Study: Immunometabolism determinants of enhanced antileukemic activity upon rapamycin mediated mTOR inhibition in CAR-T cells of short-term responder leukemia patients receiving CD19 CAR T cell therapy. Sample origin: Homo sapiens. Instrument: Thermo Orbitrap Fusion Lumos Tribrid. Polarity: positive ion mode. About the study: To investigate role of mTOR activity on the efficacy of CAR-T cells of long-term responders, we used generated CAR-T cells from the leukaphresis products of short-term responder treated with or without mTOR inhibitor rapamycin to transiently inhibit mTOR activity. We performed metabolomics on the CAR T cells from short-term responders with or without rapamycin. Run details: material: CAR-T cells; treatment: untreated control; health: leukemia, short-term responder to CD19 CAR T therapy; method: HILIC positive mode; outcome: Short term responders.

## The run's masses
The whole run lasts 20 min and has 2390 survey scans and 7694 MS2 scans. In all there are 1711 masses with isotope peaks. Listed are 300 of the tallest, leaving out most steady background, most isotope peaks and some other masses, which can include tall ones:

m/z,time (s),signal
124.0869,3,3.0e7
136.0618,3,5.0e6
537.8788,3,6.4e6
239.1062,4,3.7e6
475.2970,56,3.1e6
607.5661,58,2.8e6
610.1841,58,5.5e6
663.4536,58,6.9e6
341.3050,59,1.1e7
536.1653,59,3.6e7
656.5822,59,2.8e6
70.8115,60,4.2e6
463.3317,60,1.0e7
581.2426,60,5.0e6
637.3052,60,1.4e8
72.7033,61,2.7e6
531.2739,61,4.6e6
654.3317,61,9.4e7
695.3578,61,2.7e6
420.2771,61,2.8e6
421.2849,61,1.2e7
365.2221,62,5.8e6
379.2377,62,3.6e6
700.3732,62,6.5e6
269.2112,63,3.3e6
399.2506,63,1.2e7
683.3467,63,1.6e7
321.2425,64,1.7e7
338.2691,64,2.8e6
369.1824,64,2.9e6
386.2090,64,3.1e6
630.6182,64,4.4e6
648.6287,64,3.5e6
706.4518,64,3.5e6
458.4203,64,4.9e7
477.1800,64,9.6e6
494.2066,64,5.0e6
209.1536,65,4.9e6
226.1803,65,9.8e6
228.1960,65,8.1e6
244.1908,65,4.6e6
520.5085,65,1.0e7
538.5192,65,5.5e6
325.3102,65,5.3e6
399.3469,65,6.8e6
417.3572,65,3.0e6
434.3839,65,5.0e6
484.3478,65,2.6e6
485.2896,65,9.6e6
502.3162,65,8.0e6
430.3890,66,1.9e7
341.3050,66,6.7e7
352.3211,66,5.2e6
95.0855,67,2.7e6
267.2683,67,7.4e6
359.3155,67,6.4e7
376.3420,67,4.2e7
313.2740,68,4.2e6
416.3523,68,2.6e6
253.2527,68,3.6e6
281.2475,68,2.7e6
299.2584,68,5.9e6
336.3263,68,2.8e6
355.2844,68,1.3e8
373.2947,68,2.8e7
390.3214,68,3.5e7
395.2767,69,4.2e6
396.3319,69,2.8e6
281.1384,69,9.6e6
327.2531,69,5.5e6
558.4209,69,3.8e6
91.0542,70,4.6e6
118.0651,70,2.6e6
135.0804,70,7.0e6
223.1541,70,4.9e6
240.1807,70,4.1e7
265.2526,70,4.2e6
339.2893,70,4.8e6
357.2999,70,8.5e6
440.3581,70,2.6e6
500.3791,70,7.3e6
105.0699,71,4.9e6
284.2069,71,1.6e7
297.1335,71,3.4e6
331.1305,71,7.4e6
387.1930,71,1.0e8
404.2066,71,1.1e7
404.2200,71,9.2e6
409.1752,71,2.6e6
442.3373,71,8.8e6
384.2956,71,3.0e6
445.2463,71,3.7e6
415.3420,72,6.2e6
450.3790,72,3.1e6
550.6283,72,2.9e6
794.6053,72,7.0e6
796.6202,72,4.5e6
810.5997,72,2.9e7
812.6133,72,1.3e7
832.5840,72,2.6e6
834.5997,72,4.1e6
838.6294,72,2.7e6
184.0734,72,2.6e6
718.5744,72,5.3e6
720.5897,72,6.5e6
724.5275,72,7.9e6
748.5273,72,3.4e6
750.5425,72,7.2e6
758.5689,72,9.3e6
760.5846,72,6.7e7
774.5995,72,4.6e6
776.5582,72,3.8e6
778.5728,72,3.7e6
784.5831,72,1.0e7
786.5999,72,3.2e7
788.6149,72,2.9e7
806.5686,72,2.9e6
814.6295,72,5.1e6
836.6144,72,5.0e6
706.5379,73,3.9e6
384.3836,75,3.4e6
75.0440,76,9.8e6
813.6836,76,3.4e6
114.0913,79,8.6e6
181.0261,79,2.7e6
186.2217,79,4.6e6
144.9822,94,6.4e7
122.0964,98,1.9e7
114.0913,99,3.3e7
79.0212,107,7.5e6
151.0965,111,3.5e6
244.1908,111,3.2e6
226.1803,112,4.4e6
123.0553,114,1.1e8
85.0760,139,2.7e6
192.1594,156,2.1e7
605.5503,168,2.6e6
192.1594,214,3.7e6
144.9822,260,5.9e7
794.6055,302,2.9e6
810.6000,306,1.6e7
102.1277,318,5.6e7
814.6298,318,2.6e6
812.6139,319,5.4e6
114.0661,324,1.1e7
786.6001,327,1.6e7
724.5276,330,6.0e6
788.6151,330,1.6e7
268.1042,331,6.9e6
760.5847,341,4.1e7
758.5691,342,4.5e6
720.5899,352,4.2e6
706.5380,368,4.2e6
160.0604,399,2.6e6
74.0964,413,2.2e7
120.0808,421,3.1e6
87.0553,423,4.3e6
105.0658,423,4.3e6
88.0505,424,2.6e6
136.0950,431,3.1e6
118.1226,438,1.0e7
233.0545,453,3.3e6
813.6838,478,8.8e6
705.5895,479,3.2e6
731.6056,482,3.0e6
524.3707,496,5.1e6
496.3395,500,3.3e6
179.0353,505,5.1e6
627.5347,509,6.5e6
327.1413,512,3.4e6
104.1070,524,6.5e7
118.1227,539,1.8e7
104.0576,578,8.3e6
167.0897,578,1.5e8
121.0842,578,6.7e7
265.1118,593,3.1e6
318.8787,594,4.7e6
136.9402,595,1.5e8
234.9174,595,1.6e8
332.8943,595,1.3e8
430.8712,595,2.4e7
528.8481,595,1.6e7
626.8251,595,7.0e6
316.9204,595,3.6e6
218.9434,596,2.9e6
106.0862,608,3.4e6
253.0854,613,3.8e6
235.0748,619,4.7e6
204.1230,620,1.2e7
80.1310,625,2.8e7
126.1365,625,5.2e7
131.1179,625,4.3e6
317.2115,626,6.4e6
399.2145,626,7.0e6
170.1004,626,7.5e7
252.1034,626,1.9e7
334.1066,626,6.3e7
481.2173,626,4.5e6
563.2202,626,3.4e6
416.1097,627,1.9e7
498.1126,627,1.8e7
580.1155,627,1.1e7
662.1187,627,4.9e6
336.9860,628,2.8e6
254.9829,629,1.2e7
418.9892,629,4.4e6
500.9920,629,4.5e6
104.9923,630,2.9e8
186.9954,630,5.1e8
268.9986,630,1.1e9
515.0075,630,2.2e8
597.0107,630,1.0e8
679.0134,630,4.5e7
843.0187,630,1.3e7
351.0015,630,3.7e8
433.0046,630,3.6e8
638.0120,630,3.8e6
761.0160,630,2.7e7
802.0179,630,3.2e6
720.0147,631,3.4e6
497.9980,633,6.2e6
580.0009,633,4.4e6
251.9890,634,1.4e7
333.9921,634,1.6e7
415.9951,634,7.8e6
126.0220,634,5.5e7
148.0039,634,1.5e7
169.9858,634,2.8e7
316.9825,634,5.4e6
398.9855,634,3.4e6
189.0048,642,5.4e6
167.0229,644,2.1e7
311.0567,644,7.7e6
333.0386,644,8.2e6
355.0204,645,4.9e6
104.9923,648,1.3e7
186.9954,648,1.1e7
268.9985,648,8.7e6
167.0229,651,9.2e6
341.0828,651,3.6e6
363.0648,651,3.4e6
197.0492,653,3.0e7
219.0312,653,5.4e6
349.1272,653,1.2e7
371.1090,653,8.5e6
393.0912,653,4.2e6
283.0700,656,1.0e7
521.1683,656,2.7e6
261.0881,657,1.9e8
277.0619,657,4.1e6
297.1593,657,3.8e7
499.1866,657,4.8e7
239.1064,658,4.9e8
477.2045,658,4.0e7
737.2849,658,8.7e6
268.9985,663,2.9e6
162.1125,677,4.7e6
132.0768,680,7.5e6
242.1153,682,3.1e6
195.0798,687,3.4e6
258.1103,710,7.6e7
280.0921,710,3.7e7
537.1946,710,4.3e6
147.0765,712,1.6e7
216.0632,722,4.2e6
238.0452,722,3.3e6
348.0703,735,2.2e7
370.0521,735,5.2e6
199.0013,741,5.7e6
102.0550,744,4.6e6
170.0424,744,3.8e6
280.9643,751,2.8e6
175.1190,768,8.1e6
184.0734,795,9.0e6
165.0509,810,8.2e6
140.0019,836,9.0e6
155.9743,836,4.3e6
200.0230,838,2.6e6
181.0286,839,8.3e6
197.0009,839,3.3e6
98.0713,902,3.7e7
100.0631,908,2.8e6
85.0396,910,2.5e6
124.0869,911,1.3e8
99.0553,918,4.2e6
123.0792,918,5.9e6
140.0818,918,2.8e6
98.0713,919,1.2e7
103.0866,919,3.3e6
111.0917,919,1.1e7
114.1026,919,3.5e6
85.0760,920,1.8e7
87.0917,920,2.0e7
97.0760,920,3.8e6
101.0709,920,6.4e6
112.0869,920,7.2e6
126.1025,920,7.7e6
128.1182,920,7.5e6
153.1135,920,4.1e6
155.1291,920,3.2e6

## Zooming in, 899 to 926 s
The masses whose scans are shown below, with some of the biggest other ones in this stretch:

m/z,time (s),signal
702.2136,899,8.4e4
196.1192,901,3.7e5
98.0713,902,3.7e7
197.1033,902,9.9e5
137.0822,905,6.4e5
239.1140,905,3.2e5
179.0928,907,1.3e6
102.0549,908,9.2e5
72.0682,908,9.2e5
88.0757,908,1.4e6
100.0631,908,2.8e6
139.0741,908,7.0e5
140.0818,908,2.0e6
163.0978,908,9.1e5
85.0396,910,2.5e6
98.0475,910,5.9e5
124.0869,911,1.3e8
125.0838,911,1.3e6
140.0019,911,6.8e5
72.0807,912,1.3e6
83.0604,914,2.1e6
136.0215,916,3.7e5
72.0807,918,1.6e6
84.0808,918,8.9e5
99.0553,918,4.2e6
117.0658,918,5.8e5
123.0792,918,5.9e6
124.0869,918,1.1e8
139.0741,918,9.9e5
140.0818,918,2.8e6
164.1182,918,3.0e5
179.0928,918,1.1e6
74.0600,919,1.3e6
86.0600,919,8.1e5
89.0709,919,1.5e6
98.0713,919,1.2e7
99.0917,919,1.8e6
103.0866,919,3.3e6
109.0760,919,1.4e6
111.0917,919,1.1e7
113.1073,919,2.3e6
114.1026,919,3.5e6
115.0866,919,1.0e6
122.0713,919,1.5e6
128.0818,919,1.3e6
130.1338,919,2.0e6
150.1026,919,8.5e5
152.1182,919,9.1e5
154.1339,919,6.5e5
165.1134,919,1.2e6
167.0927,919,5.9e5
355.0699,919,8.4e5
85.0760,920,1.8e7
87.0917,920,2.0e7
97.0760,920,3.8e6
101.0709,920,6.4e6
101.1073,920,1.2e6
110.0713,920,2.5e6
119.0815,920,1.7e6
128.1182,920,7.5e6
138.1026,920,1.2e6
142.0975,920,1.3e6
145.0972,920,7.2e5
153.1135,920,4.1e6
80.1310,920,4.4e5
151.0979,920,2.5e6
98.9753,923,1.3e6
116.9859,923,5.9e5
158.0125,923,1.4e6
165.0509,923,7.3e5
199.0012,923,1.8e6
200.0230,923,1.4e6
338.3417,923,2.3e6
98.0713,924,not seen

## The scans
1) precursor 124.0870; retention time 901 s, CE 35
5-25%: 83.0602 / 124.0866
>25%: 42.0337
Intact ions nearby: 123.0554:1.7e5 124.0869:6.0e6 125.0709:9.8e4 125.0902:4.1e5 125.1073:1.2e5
Ion C6H10N3+, likely [M+H]+ of C6H9N3; structure open.
Peak formulas, by exact mass: 42.0337 C2H4N+ (loss of C4H6N2); 83.0602 C4H7N2+ (loss of C2H3N); 124.0866 precursor
Possible structures for C6H9N3 [M+H]+ (probability): 2,4,6-trimethyl-1,3,5-triazine, Cc1nc(C)nc(C)n1 (0.35); not listed (0.65)

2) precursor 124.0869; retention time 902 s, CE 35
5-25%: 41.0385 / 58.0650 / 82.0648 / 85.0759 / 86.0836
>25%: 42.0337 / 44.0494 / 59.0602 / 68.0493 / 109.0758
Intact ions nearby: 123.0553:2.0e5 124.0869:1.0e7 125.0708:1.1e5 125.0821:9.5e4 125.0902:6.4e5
Ion C6H10N3+, likely [M+H]+ of C6H9N3; structure open.
Peak formulas, by exact mass: 41.0385 C3H5+ (loss of C3H5N3); 42.0337 C2H4N+ (loss of C4H6N2); 44.0494 C2H6N+ (loss of C4H4N2); 58.0650 C3H8N+ (loss of C3H2N2); 59.0602 C2H7N2+ (loss of C4H3N); 68.0493 C4H6N+ (loss of C2H4N2); 82.0648 C5H8N+ (loss of CH2N2); 85.0759 C4H9N2+ (loss of C2HN)

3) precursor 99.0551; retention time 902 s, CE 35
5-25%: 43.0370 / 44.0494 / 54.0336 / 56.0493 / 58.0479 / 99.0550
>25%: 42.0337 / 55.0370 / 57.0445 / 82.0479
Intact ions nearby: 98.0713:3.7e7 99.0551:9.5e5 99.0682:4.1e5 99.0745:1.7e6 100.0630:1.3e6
Ion C4H7N2O+, likely [M+H]+ of C4H6N2O; structure open. The spectrum may be mixed.
Peak formulas, by exact mass: 42.0337 C2H4N+ (loss of C2H3NO); 44.0494 C2H6N+ (loss of C2HNO); 54.0336 C3H4N+ (loss of CH3NO); 56.0493 C3H6N+ (loss of HNCO); 57.0445 C2H5N2+ (loss of C2H2O); 99.0550 precursor

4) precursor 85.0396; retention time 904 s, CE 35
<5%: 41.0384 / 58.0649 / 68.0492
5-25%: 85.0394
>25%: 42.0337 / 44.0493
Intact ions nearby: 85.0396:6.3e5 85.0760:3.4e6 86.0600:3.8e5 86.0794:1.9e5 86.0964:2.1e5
Ion C3H5N2O+, likely [M+H]+ of C3H4N2O; structure open. The spectrum may be mixed.
Peak formulas, by exact mass: 42.0337 C2H4N+ (loss of HNCO); 85.0394 precursor
Possible structures for C3H4N2O [M+H]+ (probability): 2-methyl-1,3,4-oxadiazole, Cc1nnco1 (0.10); not listed (0.90)

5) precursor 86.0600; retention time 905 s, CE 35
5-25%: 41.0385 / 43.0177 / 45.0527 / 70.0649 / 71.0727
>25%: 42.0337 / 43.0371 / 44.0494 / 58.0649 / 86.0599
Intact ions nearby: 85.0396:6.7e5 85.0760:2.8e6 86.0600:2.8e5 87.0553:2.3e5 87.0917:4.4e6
Ion C4H8NO+, likely [M+H]+ of C4H7NO; structure open. The spectrum may be mixed.
Peak formulas, by exact mass: 41.0385 C3H5+ (loss of CH3NO); 42.0337 C2H4N+ (loss of C2H4O); 43.0177 C2H3O+ (loss of C2H5N); 44.0494 C2H6N+ (loss of C2H2O); 58.0649 C3H8N+ (loss of CO); 86.0599 precursor

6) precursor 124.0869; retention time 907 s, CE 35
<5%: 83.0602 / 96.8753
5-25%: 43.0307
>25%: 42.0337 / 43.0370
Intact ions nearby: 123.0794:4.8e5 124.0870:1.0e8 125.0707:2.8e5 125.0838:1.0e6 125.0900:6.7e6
Ion C6H10N3+, likely [M+H]+ of C6H9N3; structure open.
Peak formulas, by exact mass: 42.0337 C2H4N+ (loss of C4H6N2)
Possible structures for C6H9N3 [M+H]+ (probability): 3,3'-Iminobispropanenitrile, N#CCCNCCC#N (0.44); 2-amino-4,6-dimethylpyrimidine, Cc1cc(C)nc(N)n1 (0.06); not listed (0.50)

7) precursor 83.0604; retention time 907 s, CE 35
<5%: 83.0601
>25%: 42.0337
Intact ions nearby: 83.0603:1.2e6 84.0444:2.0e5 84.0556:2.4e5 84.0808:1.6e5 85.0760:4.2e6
The ion is C4H7N2+. This scan alone may not settle the call.
Peak formulas, by exact mass: 42.0337 C2H4N+ (loss of C2H3N); 83.0601 precursor

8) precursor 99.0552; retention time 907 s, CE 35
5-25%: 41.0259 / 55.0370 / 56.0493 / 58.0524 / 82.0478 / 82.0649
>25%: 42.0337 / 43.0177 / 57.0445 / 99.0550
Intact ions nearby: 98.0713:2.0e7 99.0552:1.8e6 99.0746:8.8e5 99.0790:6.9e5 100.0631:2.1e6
Ion C4H7N2O+, likely [M+H]+ of C4H6N2O; structure open. The spectrum may be mixed.
Peak formulas, by exact mass: 42.0337 C2H4N+ (loss of C2H3NO); 43.0177 C2H3O+ (loss of C2H4N2); 56.0493 C3H6N+ (loss of HNCO); 57.0445 C2H5N2+ (loss of C2H2O); 99.0550 precursor

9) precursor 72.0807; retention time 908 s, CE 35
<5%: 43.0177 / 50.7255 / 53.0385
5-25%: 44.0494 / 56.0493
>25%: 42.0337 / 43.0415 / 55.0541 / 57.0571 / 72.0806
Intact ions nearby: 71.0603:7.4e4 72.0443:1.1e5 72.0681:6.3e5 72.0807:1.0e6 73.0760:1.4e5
Ion C4H10N+, likely [M+H]+ of C4H9N; structure open.
Peak formulas, by exact mass: 42.0337 C2H4N+ (loss of C2H6); 44.0494 C2H6N+ (loss of C2H4); 55.0541 C4H7+ (loss of NH3); 56.0493 C3H6N+ (loss of CH4); 72.0806 precursor

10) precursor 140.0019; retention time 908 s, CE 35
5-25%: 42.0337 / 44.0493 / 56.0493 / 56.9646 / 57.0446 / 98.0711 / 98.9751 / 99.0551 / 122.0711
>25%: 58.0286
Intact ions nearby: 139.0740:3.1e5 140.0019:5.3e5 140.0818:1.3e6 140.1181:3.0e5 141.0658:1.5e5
Low-mass fragments fit 58.0286 C2H4NO+, 44.0493 C2H6N+, 42.0337 C2H4N+. No formula scored well. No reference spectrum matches. The spectrum may be mixed.

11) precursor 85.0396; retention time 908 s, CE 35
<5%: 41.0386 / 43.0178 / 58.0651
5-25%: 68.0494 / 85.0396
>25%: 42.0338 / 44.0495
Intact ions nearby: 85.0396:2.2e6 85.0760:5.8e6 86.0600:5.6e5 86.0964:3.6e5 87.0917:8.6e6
Ion C3H5N2O+, likely [M+H]+ of C3H4N2O; structure open. The spectrum may be mixed.
Peak formulas, by exact mass: 42.0338 C2H4N+ (loss of HNCO); 85.0396 precursor
Possible structures for C3H4N2O [M+H]+ (probability): 2-methyl-1,3,4-oxadiazole, Cc1nnco1 (0.10); not listed (0.90)

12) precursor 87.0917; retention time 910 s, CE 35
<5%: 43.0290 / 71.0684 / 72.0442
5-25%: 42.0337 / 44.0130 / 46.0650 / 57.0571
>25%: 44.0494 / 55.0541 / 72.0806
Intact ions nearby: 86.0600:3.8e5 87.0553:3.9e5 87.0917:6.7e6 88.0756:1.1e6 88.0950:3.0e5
The ion is C4H11N2+.

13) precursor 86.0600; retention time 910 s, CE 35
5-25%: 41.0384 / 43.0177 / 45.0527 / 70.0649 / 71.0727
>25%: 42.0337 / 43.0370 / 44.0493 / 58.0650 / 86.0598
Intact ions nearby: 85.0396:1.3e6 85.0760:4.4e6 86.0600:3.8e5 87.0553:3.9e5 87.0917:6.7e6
Ion C4H8NO+, likely [M+H]+ of C4H7NO; structure open. The spectrum may be mixed.
Peak formulas, by exact mass: 41.0384 C3H5+ (loss of CH3NO); 42.0337 C2H4N+ (loss of C2H4O); 43.0177 C2H3O+ (loss of C2H5N); 44.0493 C2H6N+ (loss of C2H2O); 58.0650 C3H8N+ (loss of CO); 86.0598 precursor

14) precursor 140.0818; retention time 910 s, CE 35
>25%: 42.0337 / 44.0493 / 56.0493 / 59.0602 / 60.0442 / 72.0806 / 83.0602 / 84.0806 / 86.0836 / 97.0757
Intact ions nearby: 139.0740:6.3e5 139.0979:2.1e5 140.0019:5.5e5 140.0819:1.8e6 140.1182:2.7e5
Tentative composition C6H10N3O+.
Peak formulas, by exact mass: 42.0337 C2H4N+ (loss of C4H6N2O); 44.0493 C2H6N+ (loss of C4H4N2O); 56.0493 C3H6N+ (loss of C3H4N2O); 59.0602 C2H7N2+ (loss of C4H3NO); 60.0442 C2H6NO+ (loss of C4H4N2); 72.0806 C4H10N+ (loss of C2N2O); 83.0602 C4H7N2+ (loss of C2H3NO); 84.0806 C5H10N+ (loss of CN2O); 97.0757 C5H9N2+ (loss of HNCO)

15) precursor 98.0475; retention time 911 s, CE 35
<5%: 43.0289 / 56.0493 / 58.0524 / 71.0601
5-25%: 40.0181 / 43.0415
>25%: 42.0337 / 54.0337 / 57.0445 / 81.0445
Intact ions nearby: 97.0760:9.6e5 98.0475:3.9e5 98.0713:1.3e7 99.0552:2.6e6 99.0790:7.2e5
Low-mass fragments fit 81.0445 C4H5N2+, 57.0445 C2H5N2+, 54.0337 C3H4N+, 42.0337 C2H4N+, 40.0181 C2H2N+. No formula scored well. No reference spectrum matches. The spectrum may be mixed.

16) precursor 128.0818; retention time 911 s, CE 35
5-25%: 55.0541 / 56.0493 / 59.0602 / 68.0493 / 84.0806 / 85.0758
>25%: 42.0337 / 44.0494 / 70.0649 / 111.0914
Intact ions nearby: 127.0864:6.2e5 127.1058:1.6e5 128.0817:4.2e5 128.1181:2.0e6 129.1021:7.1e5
Tentative composition C5H10N3O+. The spectrum may be mixed.
Peak formulas, by exact mass: 42.0337 C2H4N+ (loss of C3H6N2O); 44.0494 C2H6N+ (loss of C3H4N2O); 55.0541 C4H7+ (loss of CH3N3O); 56.0493 C3H6N+ (loss of C2H4N2O); 59.0602 C2H7N2+ (loss of C3H3NO); 68.0493 C4H6N+ (loss of CH4N2O); 70.0649 C4H8N+ (loss of CH2N2O); 85.0758 C4H9N2+ (loss of HNCO)

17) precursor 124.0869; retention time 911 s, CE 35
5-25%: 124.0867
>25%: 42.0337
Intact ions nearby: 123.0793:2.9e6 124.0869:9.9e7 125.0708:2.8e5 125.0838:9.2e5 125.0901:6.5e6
The ion is C6H10N3+. This scan alone may not settle the call.
Peak formulas, by exact mass: 42.0337 C2H4N+ (loss of C4H6N2); 124.0867 precursor
Possible structures for C6H9N3 [M+H]+ (probability): benzene-1,3,5-triamine, Nc1cc(N)cc(N)c1 (0.18); not listed (0.82)

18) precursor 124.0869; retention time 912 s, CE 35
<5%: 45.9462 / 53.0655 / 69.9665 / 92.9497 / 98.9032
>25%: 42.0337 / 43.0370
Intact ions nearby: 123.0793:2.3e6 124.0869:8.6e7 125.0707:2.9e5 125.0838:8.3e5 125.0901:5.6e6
Ion C6H10N3+, likely [M+H]+ of C6H9N3; structure open.
Peak formulas, by exact mass: 42.0337 C2H4N+ (loss of C4H6N2)
Possible structures for C6H9N3 [M+H]+ (probability): benzene-1,3,5-triamine, Nc1cc(N)cc(N)c1 (0.10); not listed (0.90)

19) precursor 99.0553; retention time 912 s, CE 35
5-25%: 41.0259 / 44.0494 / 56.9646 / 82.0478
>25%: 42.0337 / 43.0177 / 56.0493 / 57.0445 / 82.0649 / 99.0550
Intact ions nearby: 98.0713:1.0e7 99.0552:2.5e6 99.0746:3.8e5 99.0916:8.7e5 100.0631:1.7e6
Ion C4H7N2O+, likely [M+H]+ of C4H6N2O; structure open.
Peak formulas, by exact mass: 42.0337 C2H4N+ (loss of C2H3NO); 43.0177 C2H3O+ (loss of C2H4N2); 44.0494 C2H6N+ (loss of C2HNO); 56.0493 C3H6N+ (loss of HNCO); 57.0445 C2H5N2+ (loss of C2H2O); 99.0550 precursor

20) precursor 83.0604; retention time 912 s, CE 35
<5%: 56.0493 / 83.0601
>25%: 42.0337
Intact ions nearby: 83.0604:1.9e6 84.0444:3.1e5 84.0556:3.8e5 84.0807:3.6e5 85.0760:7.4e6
The ion is C4H7N2+.
Peak formulas, by exact mass: 42.0337 C2H4N+ (loss of C2H3N); 83.0601 precursor

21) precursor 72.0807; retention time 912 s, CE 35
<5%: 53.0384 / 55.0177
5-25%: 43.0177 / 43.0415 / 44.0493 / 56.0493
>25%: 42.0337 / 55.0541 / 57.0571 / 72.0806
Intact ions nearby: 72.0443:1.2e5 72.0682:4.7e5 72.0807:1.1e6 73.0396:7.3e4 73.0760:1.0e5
Ion C4H10N+, likely [M+H]+ of C4H9N; structure open.
Peak formulas, by exact mass: 42.0337 C2H4N+ (loss of C2H6); 44.0493 C2H6N+ (loss of C2H4); 55.0541 C4H7+ (loss of NH3); 56.0493 C3H6N+ (loss of CH4); 72.0806 precursor

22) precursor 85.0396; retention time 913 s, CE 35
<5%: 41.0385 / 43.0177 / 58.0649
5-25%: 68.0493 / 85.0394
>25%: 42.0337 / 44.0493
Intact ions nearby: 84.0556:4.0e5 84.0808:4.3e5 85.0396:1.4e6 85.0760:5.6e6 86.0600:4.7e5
Ion C3H5N2O+, likely [M+H]+ of C3H4N2O; structure open. The spectrum may be mixed.
Peak formulas, by exact mass: 42.0337 C2H4N+ (loss of HNCO); 85.0394 precursor
Possible structures for C3H4N2O [M+H]+ (probability): 2-methyl-1,3,4-oxadiazole, Cc1nnco1 (0.10); not listed (0.90)

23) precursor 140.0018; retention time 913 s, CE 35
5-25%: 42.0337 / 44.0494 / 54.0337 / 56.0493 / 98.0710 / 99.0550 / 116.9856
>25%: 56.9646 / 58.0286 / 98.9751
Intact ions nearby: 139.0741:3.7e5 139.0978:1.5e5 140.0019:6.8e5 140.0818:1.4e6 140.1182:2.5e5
Low-mass fragments fit 58.0286 C2H4NO+, 44.0494 C2H6N+, 42.0337 C2H4N+. No formula scored well. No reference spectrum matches. The spectrum may be mixed.

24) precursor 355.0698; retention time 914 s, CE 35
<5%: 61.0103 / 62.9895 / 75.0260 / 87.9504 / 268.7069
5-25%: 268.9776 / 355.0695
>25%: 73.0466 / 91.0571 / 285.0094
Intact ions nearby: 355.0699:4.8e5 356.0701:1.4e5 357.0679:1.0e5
Likely siloxane background ion.

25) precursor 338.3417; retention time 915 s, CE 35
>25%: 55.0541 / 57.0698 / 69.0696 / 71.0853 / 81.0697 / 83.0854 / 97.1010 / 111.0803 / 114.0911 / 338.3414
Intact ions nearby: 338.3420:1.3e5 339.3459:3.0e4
Probably FA 22:1 amide, C22H43NO, as [M+H]+.
Peak formulas, by exact mass: 55.0541 C4H7+; 57.0698 C4H9+; 69.0696 C5H9+; 71.0853 C5H11+; 81.0697 C6H9+; 83.0854 C6H11+; 97.1010 C7H13+; 111.0803 C7H11O+; 114.0911 C6H12NO+; 338.3414 precursor

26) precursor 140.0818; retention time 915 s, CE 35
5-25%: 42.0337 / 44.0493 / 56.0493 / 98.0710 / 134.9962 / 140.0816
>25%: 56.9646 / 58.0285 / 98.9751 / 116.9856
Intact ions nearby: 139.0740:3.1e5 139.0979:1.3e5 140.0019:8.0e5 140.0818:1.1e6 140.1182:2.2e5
Ion C6H10N3O+, likely [M+H]+ of C6H9N3O; structure open. Some main peaks are unassigned, so the spectrum may be mixed. The spectrum may be mixed.

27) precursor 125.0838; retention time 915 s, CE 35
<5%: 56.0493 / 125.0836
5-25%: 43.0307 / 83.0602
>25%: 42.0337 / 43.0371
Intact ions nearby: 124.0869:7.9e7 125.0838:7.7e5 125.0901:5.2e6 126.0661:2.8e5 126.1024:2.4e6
Low-mass fragments fit 83.0602 C4H7N2+, 42.0337 C2H4N+. No formula scored well. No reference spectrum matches. The spectrum may be mixed.

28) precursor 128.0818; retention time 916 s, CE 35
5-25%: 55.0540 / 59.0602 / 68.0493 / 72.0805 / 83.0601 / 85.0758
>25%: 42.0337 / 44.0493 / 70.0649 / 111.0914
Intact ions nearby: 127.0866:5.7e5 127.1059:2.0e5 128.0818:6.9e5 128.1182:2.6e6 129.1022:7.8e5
Tentative composition C5H10N3O+. The spectrum may be mixed.
Peak formulas, by exact mass: 42.0337 C2H4N+ (loss of C3H6N2O); 44.0493 C2H6N+ (loss of C3H4N2O); 55.0540 C4H7+ (loss of CH3N3O); 59.0602 C2H7N2+ (loss of C3H3NO); 68.0493 C4H6N+ (loss of CH4N2O); 70.0649 C4H8N+ (loss of CH2N2O); 72.0805 C4H10N+ (loss of CN2O); 83.0601 C4H7N2+ (loss of CH3NO); 85.0758 C4H9N2+ (loss of HNCO)

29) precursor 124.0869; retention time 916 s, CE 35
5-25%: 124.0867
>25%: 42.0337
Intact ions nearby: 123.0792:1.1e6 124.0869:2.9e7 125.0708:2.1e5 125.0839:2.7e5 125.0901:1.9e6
The ion is C6H10N3+. This scan alone may not settle the call.
Peak formulas, by exact mass: 42.0337 C2H4N+ (loss of C4H6N2); 124.0867 precursor

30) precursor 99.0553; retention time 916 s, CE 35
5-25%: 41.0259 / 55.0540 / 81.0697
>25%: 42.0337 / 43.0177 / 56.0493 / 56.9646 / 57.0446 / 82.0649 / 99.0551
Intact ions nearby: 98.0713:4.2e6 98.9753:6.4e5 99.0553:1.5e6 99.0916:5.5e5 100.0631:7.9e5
Ion C4H7N2O+, likely [M+H]+ of C4H6N2O; structure open. The spectrum may be mixed.
Peak formulas, by exact mass: 42.0337 C2H4N+ (loss of C2H3NO); 43.0177 C2H3O+ (loss of C2H4N2); 56.0493 C3H6N+ (loss of HNCO); 57.0446 C2H5N2+ (loss of C2H2O); 99.0551 precursor

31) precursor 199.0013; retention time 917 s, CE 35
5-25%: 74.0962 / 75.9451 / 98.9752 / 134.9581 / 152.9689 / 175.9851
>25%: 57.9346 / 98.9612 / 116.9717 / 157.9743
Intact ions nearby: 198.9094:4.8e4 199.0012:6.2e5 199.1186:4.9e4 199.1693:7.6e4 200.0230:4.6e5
Likely inorganic or metal-containing ion.

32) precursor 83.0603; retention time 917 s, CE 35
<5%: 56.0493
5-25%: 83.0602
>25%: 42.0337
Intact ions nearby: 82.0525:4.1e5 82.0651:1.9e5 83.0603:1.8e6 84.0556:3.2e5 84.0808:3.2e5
The ion is C4H7N2+.
Peak formulas, by exact mass: 42.0337 C2H4N+ (loss of C2H3N); 83.0602 precursor

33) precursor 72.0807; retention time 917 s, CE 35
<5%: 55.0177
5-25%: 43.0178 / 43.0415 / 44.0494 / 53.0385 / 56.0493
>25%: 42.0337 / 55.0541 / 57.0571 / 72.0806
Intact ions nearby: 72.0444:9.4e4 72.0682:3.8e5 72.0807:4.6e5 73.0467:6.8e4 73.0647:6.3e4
Ion C4H10N+, likely [M+H]+ of C4H9N; structure open. The spectrum may be mixed.
Peak formulas, by exact mass: 42.0337 C2H4N+ (loss of C2H6); 44.0494 C2H6N+ (loss of C2H4); 55.0541 C4H7+ (loss of NH3); 56.0493 C3H6N+ (loss of CH4); 72.0806 precursor

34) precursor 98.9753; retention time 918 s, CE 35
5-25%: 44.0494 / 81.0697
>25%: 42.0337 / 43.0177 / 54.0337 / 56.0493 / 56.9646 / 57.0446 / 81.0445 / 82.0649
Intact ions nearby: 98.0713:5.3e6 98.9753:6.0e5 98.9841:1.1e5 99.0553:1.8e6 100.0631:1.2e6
Mass differences fit C2H2O to 56.9646. No formula scored well. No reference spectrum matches. The spectrum may be mixed.

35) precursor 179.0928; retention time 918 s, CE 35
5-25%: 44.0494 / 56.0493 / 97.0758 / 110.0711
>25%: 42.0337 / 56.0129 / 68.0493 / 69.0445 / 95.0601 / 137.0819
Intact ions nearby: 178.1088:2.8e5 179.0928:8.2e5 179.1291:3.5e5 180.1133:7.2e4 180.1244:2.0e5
Ion C8H11N4O+, likely [M+H]+ of C8H10N4O; structure open.
Peak formulas, by exact mass: 42.0337 C2H4N+; 44.0494 C2H6N+; 56.0129 C2H2NO+; 56.0493 C3H6N+; 68.0493 C4H6N+; 69.0445 C3H5N2+; 95.0601 C5H7N2+ (loss of C3H4N2O); 97.0758 C5H9N2+ (loss of C3H2N2O); 110.0711 C5H8N3+ (loss of C3H3NO); 137.0819 C6H9N4+ (loss of C2H2O)

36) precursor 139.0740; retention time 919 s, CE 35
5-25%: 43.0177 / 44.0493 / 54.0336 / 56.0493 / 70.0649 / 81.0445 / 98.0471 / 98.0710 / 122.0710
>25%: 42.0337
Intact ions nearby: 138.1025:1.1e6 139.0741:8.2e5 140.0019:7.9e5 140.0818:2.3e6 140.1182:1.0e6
Low-mass fragments fit 122.0710 C6H8N3+, 98.0710 C4H8N3+, 81.0445 C4H5N2+, 70.0649 C4H8N+, 44.0493 C2H6N+, 43.0177 C2H3O+. No formula scored well. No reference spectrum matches. The spectrum may be mixed.

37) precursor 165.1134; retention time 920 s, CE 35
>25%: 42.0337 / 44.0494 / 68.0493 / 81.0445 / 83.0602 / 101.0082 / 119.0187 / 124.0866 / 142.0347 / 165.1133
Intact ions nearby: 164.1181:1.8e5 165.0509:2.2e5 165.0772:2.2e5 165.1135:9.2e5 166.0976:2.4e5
The ion is C8H13N4+. This ion alone may not settle the call.
Peak formulas, by exact mass: 42.0337 C2H4N+; 44.0494 C2H6N+; 68.0493 C4H6N+ (loss of C4H7N3); 81.0445 C4H5N2+ (loss of C4H8N2); 83.0602 C4H7N2+ (loss of C4H6N2); 124.0866 C6H10N3+ (loss of C2H3N); 165.1133 precursor

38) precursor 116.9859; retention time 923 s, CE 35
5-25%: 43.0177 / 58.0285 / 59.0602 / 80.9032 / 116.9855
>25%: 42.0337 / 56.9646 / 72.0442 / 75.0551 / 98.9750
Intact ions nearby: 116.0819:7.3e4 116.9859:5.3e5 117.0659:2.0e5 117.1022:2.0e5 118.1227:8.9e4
Mass differences fit H2O to 98.9750, C2H4O2 to 56.9646. Low-mass fragments fit 43.0177 C2H3O+. No formula scored well. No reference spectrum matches.

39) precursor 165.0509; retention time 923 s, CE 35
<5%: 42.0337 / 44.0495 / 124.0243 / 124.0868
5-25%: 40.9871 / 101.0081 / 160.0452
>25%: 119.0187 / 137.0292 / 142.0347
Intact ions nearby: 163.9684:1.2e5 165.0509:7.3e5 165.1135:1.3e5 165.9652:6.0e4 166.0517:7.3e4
Likely magnesium adduct ion: MgC6H9N2O2+.

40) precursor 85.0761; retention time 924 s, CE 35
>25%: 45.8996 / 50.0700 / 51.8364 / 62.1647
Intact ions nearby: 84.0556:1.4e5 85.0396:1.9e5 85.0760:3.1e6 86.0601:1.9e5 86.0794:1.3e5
The ion is C4H9N2+. May be an in-source fragment. Some main peaks are unassigned, so the spectrum may be mixed.

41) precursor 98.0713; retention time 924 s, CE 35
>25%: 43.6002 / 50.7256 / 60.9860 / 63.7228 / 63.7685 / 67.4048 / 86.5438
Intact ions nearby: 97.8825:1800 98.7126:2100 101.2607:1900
The ion is C4H8N3+. This scan alone may not settle the call. Some main peaks are unassigned, so the spectrum may be mixed.

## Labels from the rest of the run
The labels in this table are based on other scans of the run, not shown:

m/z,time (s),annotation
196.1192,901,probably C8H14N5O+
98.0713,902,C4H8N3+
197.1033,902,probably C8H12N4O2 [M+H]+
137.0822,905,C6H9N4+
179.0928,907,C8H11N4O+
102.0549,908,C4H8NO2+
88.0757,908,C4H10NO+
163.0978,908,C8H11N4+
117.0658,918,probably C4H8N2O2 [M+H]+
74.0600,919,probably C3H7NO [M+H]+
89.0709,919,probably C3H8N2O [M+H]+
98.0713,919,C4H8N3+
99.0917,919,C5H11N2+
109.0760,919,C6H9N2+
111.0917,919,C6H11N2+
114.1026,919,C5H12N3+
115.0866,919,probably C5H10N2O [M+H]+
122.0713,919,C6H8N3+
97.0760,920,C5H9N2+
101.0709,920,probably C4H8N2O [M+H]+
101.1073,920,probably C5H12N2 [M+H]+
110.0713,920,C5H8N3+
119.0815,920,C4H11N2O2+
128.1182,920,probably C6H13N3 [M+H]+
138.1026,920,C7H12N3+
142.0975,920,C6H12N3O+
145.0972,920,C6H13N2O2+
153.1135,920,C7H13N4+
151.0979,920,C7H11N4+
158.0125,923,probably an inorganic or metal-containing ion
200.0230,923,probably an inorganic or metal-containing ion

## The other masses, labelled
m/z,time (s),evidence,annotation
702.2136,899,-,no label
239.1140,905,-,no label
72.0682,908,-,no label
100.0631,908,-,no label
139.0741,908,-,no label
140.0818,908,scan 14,tentatively C6H10N3O+
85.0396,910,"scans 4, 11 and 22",probably C3H4N2O [M+H]+ (the spectrum may be mixed)
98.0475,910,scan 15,no label
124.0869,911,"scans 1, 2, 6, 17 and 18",probably C6H9N3 [M+H]+
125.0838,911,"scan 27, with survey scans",probably an isotope peak of 124.0869
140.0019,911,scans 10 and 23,no label
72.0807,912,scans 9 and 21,probably C4H9N [M+H]+
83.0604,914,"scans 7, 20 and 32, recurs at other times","probably C4H7N2+ (perhaps background, or a peak's tail)"
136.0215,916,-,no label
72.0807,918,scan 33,probably C4H9N [M+H]+ (the spectrum may be mixed)
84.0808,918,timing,probably [M+H-NH3]+ of the molecule that gives 101.1073 (C5H12N2)
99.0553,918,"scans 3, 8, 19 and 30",probably C4H6N2O [M+H]+ (the spectrum may be mixed)
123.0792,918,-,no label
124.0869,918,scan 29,probably C6H10N3+
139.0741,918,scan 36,no label
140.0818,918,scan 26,probably C6H9N3O [M+H]+ (the spectrum may be mixed)
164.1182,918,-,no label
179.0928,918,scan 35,probably C8H10N4O [M+H]+
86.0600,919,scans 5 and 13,probably C4H7NO [M+H]+ (the spectrum may be mixed)
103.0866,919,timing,probably [M+NH4]+ of the molecule that gives 86.0600 (C4H7NO)
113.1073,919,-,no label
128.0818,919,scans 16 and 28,tentatively C5H10N3O+ (the spectrum may be mixed)
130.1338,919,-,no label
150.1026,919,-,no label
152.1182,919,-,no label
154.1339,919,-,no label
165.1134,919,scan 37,probably C8H13N4+
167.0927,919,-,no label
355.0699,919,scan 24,probably a siloxane background ion
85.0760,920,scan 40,probably C4H9N2+ (the spectrum may be mixed)
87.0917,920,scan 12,probably C4H11N2+
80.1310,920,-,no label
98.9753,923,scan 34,no label
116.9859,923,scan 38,no label
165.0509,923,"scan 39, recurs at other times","probably a magnesium adduct ion (perhaps background, or a peak's tail)"
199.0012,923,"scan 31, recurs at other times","probably an inorganic or metal-containing ion (perhaps background, or a peak's tail)"
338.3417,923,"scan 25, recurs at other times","likely FA 22:1 amide, C22H43NO [M+H]+, usually a lab contaminant (perhaps background, or a peak's tail)"
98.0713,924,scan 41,"probably C4H8N3+ (the spectrum may be mixed) (not in the survey scan, so doubtful)"

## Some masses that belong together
- At 919 s, 2 masses probably come from one molecule, C4H7NO: 86.0600 [M+H]+ and 103.0866 [M+NH4]+.
- At 920 s, 2 masses probably come from one molecule, C5H12N2: 101.1073 [M+H]+ and 84.0808 [M+H-NH3]+.